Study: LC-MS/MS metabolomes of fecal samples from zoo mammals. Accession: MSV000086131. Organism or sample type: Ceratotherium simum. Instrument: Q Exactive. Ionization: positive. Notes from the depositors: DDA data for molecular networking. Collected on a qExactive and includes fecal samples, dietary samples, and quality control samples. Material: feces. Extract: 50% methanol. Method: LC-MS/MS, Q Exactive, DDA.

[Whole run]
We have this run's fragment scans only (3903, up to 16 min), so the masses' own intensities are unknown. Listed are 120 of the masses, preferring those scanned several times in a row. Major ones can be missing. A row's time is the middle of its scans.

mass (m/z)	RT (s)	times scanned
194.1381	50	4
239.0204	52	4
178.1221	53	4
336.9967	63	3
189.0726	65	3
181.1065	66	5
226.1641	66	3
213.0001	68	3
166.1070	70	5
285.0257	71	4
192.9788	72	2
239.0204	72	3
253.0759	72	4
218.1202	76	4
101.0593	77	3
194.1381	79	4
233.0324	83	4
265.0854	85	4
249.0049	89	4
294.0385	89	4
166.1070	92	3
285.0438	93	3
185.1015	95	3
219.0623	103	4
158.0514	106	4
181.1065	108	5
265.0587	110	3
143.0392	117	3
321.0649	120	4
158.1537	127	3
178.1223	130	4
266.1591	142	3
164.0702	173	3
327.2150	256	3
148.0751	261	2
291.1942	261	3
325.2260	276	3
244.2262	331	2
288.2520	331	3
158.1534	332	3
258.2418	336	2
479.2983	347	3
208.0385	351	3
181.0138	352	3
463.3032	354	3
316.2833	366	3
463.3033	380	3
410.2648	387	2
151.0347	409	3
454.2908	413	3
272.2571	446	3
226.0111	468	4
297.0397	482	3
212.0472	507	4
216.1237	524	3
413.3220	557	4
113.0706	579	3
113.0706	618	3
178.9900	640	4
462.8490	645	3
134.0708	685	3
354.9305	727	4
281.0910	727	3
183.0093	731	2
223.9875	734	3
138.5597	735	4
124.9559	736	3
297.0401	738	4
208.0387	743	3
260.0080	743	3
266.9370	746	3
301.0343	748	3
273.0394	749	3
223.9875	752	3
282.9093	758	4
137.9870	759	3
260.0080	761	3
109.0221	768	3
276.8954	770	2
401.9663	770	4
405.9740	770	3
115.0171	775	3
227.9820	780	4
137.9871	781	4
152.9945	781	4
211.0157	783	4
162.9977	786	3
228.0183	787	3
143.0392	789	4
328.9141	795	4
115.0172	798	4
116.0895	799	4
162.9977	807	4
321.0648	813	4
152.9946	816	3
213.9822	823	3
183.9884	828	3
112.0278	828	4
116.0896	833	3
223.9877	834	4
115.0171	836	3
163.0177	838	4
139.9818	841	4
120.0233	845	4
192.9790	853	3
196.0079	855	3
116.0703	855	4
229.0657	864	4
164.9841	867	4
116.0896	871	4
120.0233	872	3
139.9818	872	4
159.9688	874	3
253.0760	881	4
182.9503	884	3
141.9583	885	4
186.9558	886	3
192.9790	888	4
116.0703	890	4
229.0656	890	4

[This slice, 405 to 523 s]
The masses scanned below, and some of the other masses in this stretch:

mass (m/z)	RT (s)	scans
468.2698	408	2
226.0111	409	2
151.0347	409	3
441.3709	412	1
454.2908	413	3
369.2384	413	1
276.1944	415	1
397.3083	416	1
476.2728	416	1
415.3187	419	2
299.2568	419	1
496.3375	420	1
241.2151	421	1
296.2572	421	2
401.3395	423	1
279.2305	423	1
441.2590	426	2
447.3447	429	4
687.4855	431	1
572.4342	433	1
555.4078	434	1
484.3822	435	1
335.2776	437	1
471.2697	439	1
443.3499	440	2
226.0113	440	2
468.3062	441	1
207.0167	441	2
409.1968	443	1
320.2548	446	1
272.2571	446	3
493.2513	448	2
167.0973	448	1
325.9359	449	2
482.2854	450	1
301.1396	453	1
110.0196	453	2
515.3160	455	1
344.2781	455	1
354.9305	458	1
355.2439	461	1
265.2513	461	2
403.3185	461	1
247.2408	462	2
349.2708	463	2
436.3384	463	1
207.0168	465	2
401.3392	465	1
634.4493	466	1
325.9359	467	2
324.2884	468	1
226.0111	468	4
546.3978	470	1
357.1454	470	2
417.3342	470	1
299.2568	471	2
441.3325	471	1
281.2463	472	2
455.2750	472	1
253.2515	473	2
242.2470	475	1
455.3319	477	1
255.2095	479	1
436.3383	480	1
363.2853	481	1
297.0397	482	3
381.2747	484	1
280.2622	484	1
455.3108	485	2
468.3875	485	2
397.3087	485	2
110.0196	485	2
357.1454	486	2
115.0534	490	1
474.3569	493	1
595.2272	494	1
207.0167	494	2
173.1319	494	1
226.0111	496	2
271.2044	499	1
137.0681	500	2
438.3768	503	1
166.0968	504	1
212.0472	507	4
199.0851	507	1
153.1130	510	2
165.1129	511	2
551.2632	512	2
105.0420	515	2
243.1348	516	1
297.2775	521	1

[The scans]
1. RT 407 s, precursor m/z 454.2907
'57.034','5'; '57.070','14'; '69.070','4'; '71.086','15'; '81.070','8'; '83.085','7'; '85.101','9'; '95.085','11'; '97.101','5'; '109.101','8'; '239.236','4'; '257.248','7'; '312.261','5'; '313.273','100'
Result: Lipid: LPE 16:0 (C21H44NO7P, [M+H]+).
Assigned peaks:
  57.034 = C3H5O+
  57.070 = C4H9+
  71.086 = C5H11+
  81.070 = C6H9+
  83.085 = C6H11+
  85.101 = C6H13+
  95.085 = C7H11+
  97.101 = C7H13+
  109.101 = C8H13+
  239.236 = C16H31O+
  257.248 = C16H33O2+ (loss of C5H12NO5P)
  313.273 = C19H37O3+ (loss of C2H8NO4P)

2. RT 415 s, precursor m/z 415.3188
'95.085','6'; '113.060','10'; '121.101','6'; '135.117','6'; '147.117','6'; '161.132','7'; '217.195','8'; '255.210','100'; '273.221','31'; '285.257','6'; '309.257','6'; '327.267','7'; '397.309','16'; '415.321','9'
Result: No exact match. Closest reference: Tigogenin, CC1CCC2(OC1)OC1CC3C4CCC5CC(O)CCC5(C)C4CCC3(C)C1C2C ([M+H-H2O]+ 399.3258), shifted by +15.9949 (+O). Ion formula C27H43O3+. The formula is firmer than the structure.
Assigned peaks:
  95.085 = C7H11+
  113.060 = C6H9O2+
  121.101 = C9H13+
  135.117 = C10H15+
  147.117 = C11H15+
  161.132 = C12H17+
  217.195 = C16H25+ (loss of C11H18O3)
  255.210 = C19H27+ (loss of C8H16O3)
  285.257 = C21H33+ (loss of C6H10O3)
  397.309 = C27H41O2+ (loss of H2O)
  415.321 = C27H43O3+ (precursor)

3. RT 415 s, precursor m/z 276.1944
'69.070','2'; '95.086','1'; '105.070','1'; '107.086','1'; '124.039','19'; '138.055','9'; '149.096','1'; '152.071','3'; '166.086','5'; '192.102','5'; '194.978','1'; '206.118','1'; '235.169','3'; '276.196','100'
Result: The ion is C17H26NO2+.
Assigned peaks:
  69.070 = C5H9+
  107.086 = C8H11+ (loss of C9H15NO2)
  124.039 = C6H6NO2+ (loss of C11H20)
  138.055 = C7H8NO2+ (loss of C10H18)
  149.096 = C10H13O+ (loss of C7H13NO)
  152.071 = C8H10NO2+ (loss of C9H16)
  166.086 = C9H12NO2+ (loss of C8H14)
  192.102 = C11H14NO2+ (loss of C6H12)
  206.118 = C12H16NO2+ (loss of C5H10)
  235.169 = C15H23O2+ (loss of C2H3N)
  276.196 = C17H26NO2+ (precursor)

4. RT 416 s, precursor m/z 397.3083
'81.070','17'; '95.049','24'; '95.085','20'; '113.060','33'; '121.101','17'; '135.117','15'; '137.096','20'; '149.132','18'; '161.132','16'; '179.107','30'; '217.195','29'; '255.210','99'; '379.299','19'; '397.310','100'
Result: The ion is C27H41O2+.
Assigned peaks:
  81.070 = C6H9+
  95.049 = C6H7O+
  95.085 = C7H11+
  113.060 = C6H9O2+
  121.101 = C9H13+
  135.117 = C10H15+
  137.096 = C9H13O+
  149.132 = C11H17+
  161.132 = C12H17+
  179.107 = C11H15O2+
  217.195 = C16H25+ (loss of C11H16O2)
  255.210 = C19H27+ (loss of C8H14O2)
  379.299 = C27H39O+ (loss of H2O)
  397.310 = C27H41O2+ (precursor)

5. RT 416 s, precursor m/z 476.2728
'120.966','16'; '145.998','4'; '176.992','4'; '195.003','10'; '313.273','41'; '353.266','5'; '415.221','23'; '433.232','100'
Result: Elutes with scan 1, and the two masses fit one molecule, C21H44NO7P, as [M+H]+ there and [M+Na]+ here. LPE 16:0, C21H44NO7P, [M+Na]+ (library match).
Assigned peaks:
  145.998 = C2H6NNaO3P+
  176.992 = C3H7NaO5P+
  195.003 = C3H9NaO6P+
  313.273 = C19H37O3+ (loss of C2H7NNaO4P)
  353.266 = C19H38NaO4+ (loss of C2H6NO3P)
  415.221 = C19H37NaO6P+ (loss of C2H7NO)
  433.232 = C19H39NaO7P+ (loss of C2H5N)

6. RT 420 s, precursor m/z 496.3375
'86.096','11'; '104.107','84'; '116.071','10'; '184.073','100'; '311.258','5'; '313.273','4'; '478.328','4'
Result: LPC 16:0, C24H50NO7P, [M+H]+; lysophosphatidylcholine by its class-specific fragments.
Assigned peaks:
  86.096 = C5H12N+
  104.107 = C5H14NO+
  116.071 = C5H10NO2+
  184.073 = C5H15NO4P+
  311.258 = C19H35O3+
  478.328 = C24H49NO6P+ (loss of H2O)

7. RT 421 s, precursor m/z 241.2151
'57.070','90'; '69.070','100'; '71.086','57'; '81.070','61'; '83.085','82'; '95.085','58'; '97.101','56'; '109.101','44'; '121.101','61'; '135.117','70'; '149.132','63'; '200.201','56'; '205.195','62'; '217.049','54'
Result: The ion is C15H29O2+.
Assigned peaks:
  57.070 = C4H9+ (loss of C11H20O2)
  69.070 = C5H9+ (loss of C10H20O2)
  71.086 = C5H11+ (loss of C10H18O2)
  81.070 = C6H9+ (loss of C9H20O2)
  83.085 = C6H11+ (loss of C9H18O2)
  95.085 = C7H11+ (loss of C8H18O2)
  97.101 = C7H13+ (loss of C8H16O2)
  109.101 = C8H13+ (loss of C7H16O2)
  121.101 = C9H13+
  205.195 = C15H25+ (loss of 2 H2O)

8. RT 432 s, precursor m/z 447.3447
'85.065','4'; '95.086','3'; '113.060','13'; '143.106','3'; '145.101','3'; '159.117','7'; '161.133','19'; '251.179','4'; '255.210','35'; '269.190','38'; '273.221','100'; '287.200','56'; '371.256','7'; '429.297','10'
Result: Ion formula probably C28H47O4+.
Assigned peaks:
  113.060 = C6H9O2+
  159.117 = C12H15+
  161.133 = C12H17+
  255.210 = C19H27+ (loss of C9H20O4)
  273.221 = C19H29O+ (loss of C9H18O3)
  287.200 = C19H27O2+ (loss of C9H20O2)

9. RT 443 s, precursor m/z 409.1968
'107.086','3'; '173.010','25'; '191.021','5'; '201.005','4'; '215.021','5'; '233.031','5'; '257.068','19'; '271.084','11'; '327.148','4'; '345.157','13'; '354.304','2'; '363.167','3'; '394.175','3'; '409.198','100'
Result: The ion is C23H30NaO5+. This ion alone may not settle the call.

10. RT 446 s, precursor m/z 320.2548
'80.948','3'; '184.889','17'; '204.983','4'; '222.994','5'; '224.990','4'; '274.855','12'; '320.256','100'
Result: The ion is C18H35NNaO2+. This ion alone may not settle the call.

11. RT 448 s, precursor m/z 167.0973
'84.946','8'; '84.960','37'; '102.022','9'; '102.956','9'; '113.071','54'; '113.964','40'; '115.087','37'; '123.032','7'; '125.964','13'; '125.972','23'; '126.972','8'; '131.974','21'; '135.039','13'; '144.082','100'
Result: Not annotated.

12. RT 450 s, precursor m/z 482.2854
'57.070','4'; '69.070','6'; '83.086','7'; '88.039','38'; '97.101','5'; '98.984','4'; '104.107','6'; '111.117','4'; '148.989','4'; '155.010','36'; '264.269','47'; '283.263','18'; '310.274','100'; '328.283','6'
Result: C22H45NO8P+; most likely C22H44NO8P as [M+H]+. No structure assigned.
Assigned peaks:
  57.070 = C4H9+
  69.070 = C5H9+
  83.086 = C6H11+
  88.039 = C3H6NO2+
  97.101 = C7H13+
  98.984 = H4O4P+
  104.107 = C5H14NO+
  111.117 = C8H15+
  155.010 = C3H8O5P+
  264.269 = C18H34N+
  283.263 = C18H35O2+ (loss of C4H10NO6P)
  310.274 = C19H36NO2+ (loss of C3H9O6P)

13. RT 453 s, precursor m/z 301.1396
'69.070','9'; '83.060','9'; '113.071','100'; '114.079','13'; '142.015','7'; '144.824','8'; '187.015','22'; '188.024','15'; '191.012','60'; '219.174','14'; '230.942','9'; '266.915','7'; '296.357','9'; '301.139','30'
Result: Ion formula probably C16H22NaO4+. This ion alone may not settle the call. Much of the strong signal is not assigned to this ion.

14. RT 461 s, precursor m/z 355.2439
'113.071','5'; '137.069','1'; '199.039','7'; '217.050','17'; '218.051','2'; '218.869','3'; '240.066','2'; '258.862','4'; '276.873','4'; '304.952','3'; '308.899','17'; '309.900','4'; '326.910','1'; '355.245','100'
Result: Small ions: 113.071 C5H9N2O+.

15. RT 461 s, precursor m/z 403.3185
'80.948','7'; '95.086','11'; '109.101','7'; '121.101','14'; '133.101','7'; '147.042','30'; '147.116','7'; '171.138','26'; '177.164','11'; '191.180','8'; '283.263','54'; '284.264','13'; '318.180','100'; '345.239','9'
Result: The ion is C26H43O3+. A better scan would help confirm this.

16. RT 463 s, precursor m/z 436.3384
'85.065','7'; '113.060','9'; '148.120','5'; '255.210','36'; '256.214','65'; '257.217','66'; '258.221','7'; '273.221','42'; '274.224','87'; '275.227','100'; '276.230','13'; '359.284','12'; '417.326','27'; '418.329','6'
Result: Small ions: 113.060 C6H9O2+, 85.065 C5H9O+.

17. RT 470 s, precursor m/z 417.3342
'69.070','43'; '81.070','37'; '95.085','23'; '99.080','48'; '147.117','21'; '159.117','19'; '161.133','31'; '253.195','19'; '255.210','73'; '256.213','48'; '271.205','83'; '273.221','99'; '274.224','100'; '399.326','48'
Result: C27H45O3+; most likely C27H44O3 as [M+H]+. No structure assigned.
Ranked candidates for C27H44O3 [M+H]+:
  15% CC1=C(CCC(C)CO)OC2CC3C4CCC5CC(O)CCC5(C)C4CCC3(C)C12
  4% CC1COC(C2OC3CC4C5CCC6CC(O)CCC6(C)C5CCC4(C)C3C2C)C1
  3% Tigogenin, CC1CCC2(OC1)OC1CC3C4CCC5CC(O)CCC5(C)C4CCC3(C)C1C2C
  78% not listed
Assigned peaks:
  69.070 = C5H9+
  81.070 = C6H9+
  95.085 = C7H11+
  99.080 = C6H11O+
  147.117 = C11H15+
  159.117 = C12H15+
  161.133 = C12H17+
  255.210 = C19H27+ (loss of C8H18O3)
  271.205 = C19H27O+ (loss of C8H18O2)
  273.221 = C19H29O+ (loss of C8H16O2)
  399.326 = C27H43O2+ (loss of H2O)

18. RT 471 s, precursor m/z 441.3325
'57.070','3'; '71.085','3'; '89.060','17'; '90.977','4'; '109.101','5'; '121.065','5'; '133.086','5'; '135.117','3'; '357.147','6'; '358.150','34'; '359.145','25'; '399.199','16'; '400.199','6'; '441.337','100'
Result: Ion formula probably C29H45O3+. A better scan would help confirm this.

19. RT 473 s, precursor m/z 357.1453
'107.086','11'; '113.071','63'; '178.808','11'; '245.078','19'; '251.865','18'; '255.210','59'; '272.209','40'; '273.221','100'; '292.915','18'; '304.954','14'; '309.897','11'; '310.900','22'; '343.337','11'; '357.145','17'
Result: Small ions: 113.071 C5H9N2O+, 107.086 C8H11+.

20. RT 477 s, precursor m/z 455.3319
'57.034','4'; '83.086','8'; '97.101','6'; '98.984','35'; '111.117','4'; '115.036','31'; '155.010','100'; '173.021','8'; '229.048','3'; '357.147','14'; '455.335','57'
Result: Ion formula probably C24H48NaO6+.

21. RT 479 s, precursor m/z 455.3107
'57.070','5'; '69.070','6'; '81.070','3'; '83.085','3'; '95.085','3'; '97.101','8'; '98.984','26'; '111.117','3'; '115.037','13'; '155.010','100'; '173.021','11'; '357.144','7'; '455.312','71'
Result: C27H44NaO4+; most likely C27H44O4 as [M+Na]+. No structure assigned. This ion alone may not settle the call.
Assigned peaks:
  57.070 = C4H9+
  69.070 = C5H9+
  97.101 = C7H13+
  115.037 = C3H8NaO3+
  173.021 = C8H6NaO3+
  455.312 = C27H44NaO4+ (precursor)

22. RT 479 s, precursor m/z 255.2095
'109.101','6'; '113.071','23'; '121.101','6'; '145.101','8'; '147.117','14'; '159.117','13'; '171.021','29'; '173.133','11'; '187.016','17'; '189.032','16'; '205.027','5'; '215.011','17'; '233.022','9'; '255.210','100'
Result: The ion is C19H27+. A better scan would help confirm this.

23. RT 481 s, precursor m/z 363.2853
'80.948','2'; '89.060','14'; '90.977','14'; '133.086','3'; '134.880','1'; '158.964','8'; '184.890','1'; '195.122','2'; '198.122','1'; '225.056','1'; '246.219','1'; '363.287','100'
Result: Ion formula probably C21H40NaO3+. A better scan would help confirm this.

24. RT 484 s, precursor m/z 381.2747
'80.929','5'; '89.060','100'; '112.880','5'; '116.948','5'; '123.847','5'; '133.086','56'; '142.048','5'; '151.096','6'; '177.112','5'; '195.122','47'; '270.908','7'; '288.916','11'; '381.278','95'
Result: Small ions: 133.086 C6H13O3+, 89.060 C4H9O2+. Formula candidates: C19H42O5P+, score 0.46.

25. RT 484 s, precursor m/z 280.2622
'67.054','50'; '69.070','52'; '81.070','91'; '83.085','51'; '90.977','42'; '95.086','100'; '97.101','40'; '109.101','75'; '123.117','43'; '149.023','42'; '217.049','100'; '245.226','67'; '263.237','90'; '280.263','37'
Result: A weak lead: FA 18:2 amide, C18H33NO, [M+H]+. A better scan would help confirm this.
Assigned peaks:
  67.054 = C5H7+
  69.070 = C5H9+
  81.070 = C6H9+ (loss of C12H25NO)
  83.085 = C6H11+ (loss of C12H23NO)
  95.086 = C7H11+ (loss of C11H23NO)
  97.101 = C7H13+ (loss of C11H21NO)
  109.101 = C8H13+ (loss of C10H21NO)
  123.117 = C9H15+ (loss of C9H19NO)
  245.226 = C18H29+ (loss of H2O + NH3)
  263.237 = C18H31O+ (loss of NH3)
  280.263 = C18H34NO+ (precursor)

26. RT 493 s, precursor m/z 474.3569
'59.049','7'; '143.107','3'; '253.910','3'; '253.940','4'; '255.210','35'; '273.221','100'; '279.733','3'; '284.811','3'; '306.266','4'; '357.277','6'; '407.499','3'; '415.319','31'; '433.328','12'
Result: Ion formula probably C29H48NO4+. This ion alone may not settle the call.
Assigned peaks:
  59.049 = C3H7O+
  255.210 = C19H27+
  273.221 = C19H29O+
  357.277 = C24H37O2+ (loss of C5H11NO2)
  415.319 = C27H43O3+ (loss of C2H5NO)

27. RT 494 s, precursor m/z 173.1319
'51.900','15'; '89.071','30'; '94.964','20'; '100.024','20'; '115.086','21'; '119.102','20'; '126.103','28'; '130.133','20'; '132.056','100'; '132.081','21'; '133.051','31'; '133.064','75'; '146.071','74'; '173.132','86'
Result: The ion is C13H17+. A better scan would help confirm this.

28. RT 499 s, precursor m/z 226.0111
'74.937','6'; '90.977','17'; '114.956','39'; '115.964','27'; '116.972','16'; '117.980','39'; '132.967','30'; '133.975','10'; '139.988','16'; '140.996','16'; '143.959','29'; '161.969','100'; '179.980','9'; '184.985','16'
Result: Reads as inorganic or metal-containing ion.

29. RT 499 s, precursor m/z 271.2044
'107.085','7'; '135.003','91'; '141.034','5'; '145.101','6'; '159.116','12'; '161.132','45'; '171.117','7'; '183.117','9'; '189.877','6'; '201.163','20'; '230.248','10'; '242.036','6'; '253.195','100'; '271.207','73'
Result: Precursor loses H2O to 253.195. Small ions: 161.132 C12H17+, 159.116 C12H15+, 145.101 C11H13+, 107.085 C8H11+.

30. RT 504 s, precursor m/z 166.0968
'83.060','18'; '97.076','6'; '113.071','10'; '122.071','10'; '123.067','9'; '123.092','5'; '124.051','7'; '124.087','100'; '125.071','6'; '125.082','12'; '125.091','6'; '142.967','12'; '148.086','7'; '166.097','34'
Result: C8H12N3O+; most likely C8H11N3O as [M+H]+. No structure assigned.
Ranked candidates for C8H11N3O [M+H]+:
  9% N-(2,5-dimethylpyrimidin-4-yl)acetamide, CC(=O)Nc1nc(C)ncc1C (in silico)
  4% CC(=O)Nc1cnc(C)nc1C (in silico)
  4% CC(=O)Nc1nc(C)cnc1C (in silico)
  83% not listed
Assigned peaks:
  83.060 = C4H7N2+ (loss of C4H5NO)
  97.076 = C5H9N2+ (loss of C3H3NO)
  113.071 = C5H9N2O+ (loss of C3H3N)
  122.071 = C6H8N3+ (loss of C2H4O)
  123.092 = C7H11N2+ (loss of HNCO)
  124.051 = C5H6N3O+ (loss of C3H6)
  124.087 = C6H10N3+ (loss of C2H2O)
  125.071 = C6H9N2O+ (loss of C2H3N)
  148.086 = C8H10N3+ (loss of H2O)
  166.097 = C8H12N3O+ (precursor)

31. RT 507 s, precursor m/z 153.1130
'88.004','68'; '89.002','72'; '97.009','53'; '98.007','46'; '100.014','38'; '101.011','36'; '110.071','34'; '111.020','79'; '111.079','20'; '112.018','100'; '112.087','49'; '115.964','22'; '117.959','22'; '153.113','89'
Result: The ion is C7H13N4+. A better scan would help confirm this. Much of the strong signal is not assigned to this ion.

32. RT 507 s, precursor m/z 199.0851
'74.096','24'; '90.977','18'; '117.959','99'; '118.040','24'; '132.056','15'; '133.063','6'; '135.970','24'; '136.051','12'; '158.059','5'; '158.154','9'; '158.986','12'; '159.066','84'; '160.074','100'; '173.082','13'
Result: Small ions: 159.066 C8H7N4+, 132.056 C7H6N3+, 74.096 C4H12N+.

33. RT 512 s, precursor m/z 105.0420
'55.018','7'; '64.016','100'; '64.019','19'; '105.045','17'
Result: Ion formula probably C4H6N2Na+. A better scan would help confirm this.
Assigned peaks:
  64.016 = C2H3NNa+ (loss of C2H3N)
  64.019 = C4H2N+

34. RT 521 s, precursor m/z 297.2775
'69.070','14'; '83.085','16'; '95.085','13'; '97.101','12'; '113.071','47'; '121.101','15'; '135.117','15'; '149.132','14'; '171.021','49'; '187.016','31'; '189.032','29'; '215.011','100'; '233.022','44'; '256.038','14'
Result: The ion is C19H37O2+. Much of the strong signal is not assigned to this ion.

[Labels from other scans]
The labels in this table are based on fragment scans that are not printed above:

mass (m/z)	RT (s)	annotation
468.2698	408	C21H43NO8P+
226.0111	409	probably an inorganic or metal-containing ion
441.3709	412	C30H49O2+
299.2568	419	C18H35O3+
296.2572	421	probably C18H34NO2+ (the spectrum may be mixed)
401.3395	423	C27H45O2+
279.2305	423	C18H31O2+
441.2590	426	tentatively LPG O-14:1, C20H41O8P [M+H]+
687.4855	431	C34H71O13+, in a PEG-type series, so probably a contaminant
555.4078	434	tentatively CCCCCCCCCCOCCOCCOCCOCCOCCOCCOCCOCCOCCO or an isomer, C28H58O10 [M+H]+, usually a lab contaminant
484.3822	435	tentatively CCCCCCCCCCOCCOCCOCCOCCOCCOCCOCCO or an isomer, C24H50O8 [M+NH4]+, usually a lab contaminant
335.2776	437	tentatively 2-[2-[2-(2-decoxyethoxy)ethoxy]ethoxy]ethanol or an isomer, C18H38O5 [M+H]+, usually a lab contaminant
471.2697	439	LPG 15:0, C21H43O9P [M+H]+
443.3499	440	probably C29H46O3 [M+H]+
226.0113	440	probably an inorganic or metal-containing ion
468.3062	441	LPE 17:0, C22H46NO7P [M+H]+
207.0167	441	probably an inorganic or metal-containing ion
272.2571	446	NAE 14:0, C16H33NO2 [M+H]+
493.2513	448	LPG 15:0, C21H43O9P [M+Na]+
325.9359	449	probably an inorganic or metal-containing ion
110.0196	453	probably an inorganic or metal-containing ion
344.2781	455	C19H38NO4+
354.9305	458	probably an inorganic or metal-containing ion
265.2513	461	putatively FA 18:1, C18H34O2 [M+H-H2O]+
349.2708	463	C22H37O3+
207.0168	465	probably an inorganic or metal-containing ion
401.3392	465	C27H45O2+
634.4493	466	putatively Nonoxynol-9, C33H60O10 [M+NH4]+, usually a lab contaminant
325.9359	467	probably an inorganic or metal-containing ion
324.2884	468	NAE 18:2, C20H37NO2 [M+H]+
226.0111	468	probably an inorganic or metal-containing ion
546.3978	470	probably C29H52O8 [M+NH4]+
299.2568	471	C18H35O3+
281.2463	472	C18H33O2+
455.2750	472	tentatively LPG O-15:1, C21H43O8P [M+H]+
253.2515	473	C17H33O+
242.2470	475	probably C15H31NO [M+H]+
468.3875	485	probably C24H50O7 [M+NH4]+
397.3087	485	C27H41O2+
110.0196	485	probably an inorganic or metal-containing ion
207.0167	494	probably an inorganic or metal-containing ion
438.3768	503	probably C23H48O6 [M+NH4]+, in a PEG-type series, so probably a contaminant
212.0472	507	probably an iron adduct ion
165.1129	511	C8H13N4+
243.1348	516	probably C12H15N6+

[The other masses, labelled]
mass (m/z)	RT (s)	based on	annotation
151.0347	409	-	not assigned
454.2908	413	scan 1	LPE 16:0, C21H44NO7P [M+H]+
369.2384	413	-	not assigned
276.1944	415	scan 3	C17H26NO2+
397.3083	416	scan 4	C27H41O2+
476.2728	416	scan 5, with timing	probably [M+Na]+ of the molecule that gives 454.2908 (LPE 16:0)
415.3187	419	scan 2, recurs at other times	C27H43O3+ (perhaps background, or a peak's tail)
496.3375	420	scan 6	LPC 16:0, C24H50NO7P [M+H]+
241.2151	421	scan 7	C15H29O2+
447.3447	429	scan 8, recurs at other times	tentatively C28H47O4+ (perhaps background, or a peak's tail)
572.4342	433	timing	probably [M+NH4]+ of the molecule that gives 555.4078 (tentatively CCCCCCCCCCOCCOCCOCCOCCOCCOCCOCCOCCOCCO or an isomer), usually a lab contaminant
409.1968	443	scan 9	probably C23H30NaO5+
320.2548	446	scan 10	probably C18H35NNaO2+
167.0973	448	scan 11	not assigned
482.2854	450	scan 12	probably C22H44NO8P [M+H]+
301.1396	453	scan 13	tentatively C16H22NaO4+ (the spectrum may be mixed)
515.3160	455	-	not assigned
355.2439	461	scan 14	not assigned
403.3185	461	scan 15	probably C26H43O3+
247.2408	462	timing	probably [M+H-2H2O]+ of the molecule that gives 265.2513 (putatively FA 18:1)
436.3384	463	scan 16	not assigned
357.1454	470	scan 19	not assigned
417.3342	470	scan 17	probably C27H44O3 [M+H]+
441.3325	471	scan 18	tentatively C29H45O3+
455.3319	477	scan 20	tentatively C24H48NaO6+
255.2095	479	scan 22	probably C19H27+
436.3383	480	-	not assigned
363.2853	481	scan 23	tentatively C21H40NaO3+
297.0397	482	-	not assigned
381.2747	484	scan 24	not assigned
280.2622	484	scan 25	tentatively FA 18:2 amide, C18H33NO [M+H]+
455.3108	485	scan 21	probably C27H44O4 [M+Na]+
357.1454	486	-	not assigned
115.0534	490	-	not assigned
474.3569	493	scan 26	tentatively C29H48NO4+
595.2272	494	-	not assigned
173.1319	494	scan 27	probably C13H17+
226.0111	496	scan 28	probably an inorganic or metal-containing ion
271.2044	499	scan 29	not assigned
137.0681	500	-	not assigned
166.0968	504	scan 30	probably C8H11N3O [M+H]+
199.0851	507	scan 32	not assigned
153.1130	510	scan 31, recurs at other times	probably C7H13N4+ (the spectrum may be mixed) (perhaps background, or a peak's tail)
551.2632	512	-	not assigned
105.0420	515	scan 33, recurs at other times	tentatively C4H6N2Na+ (perhaps background, or a peak's tail)
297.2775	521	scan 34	probably C19H37O2+ (the spectrum may be mixed)

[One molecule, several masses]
- At 413 s, 2 masses probably come from one molecule, LPE 16:0 (C21H44NO7P): 454.2908 [M+H]+ and 476.2728 [M+Na]+.
- At 434 s, 2 masses probably come from one molecule, tentatively CCCCCCCCCCOCCOCCOCCOCCOCCOCCOCCOCCOCCO or an isomer (C28H58O10), usually a lab contaminant: 555.4078 [M+H]+ and 572.4342 [M+NH4]+.
- At 461 s, 2 masses probably come from one molecule, putatively FA 18:1 (C18H34O2): 265.2513 [M+H-H2O]+ and 247.2408 [M+H-2H2O]+.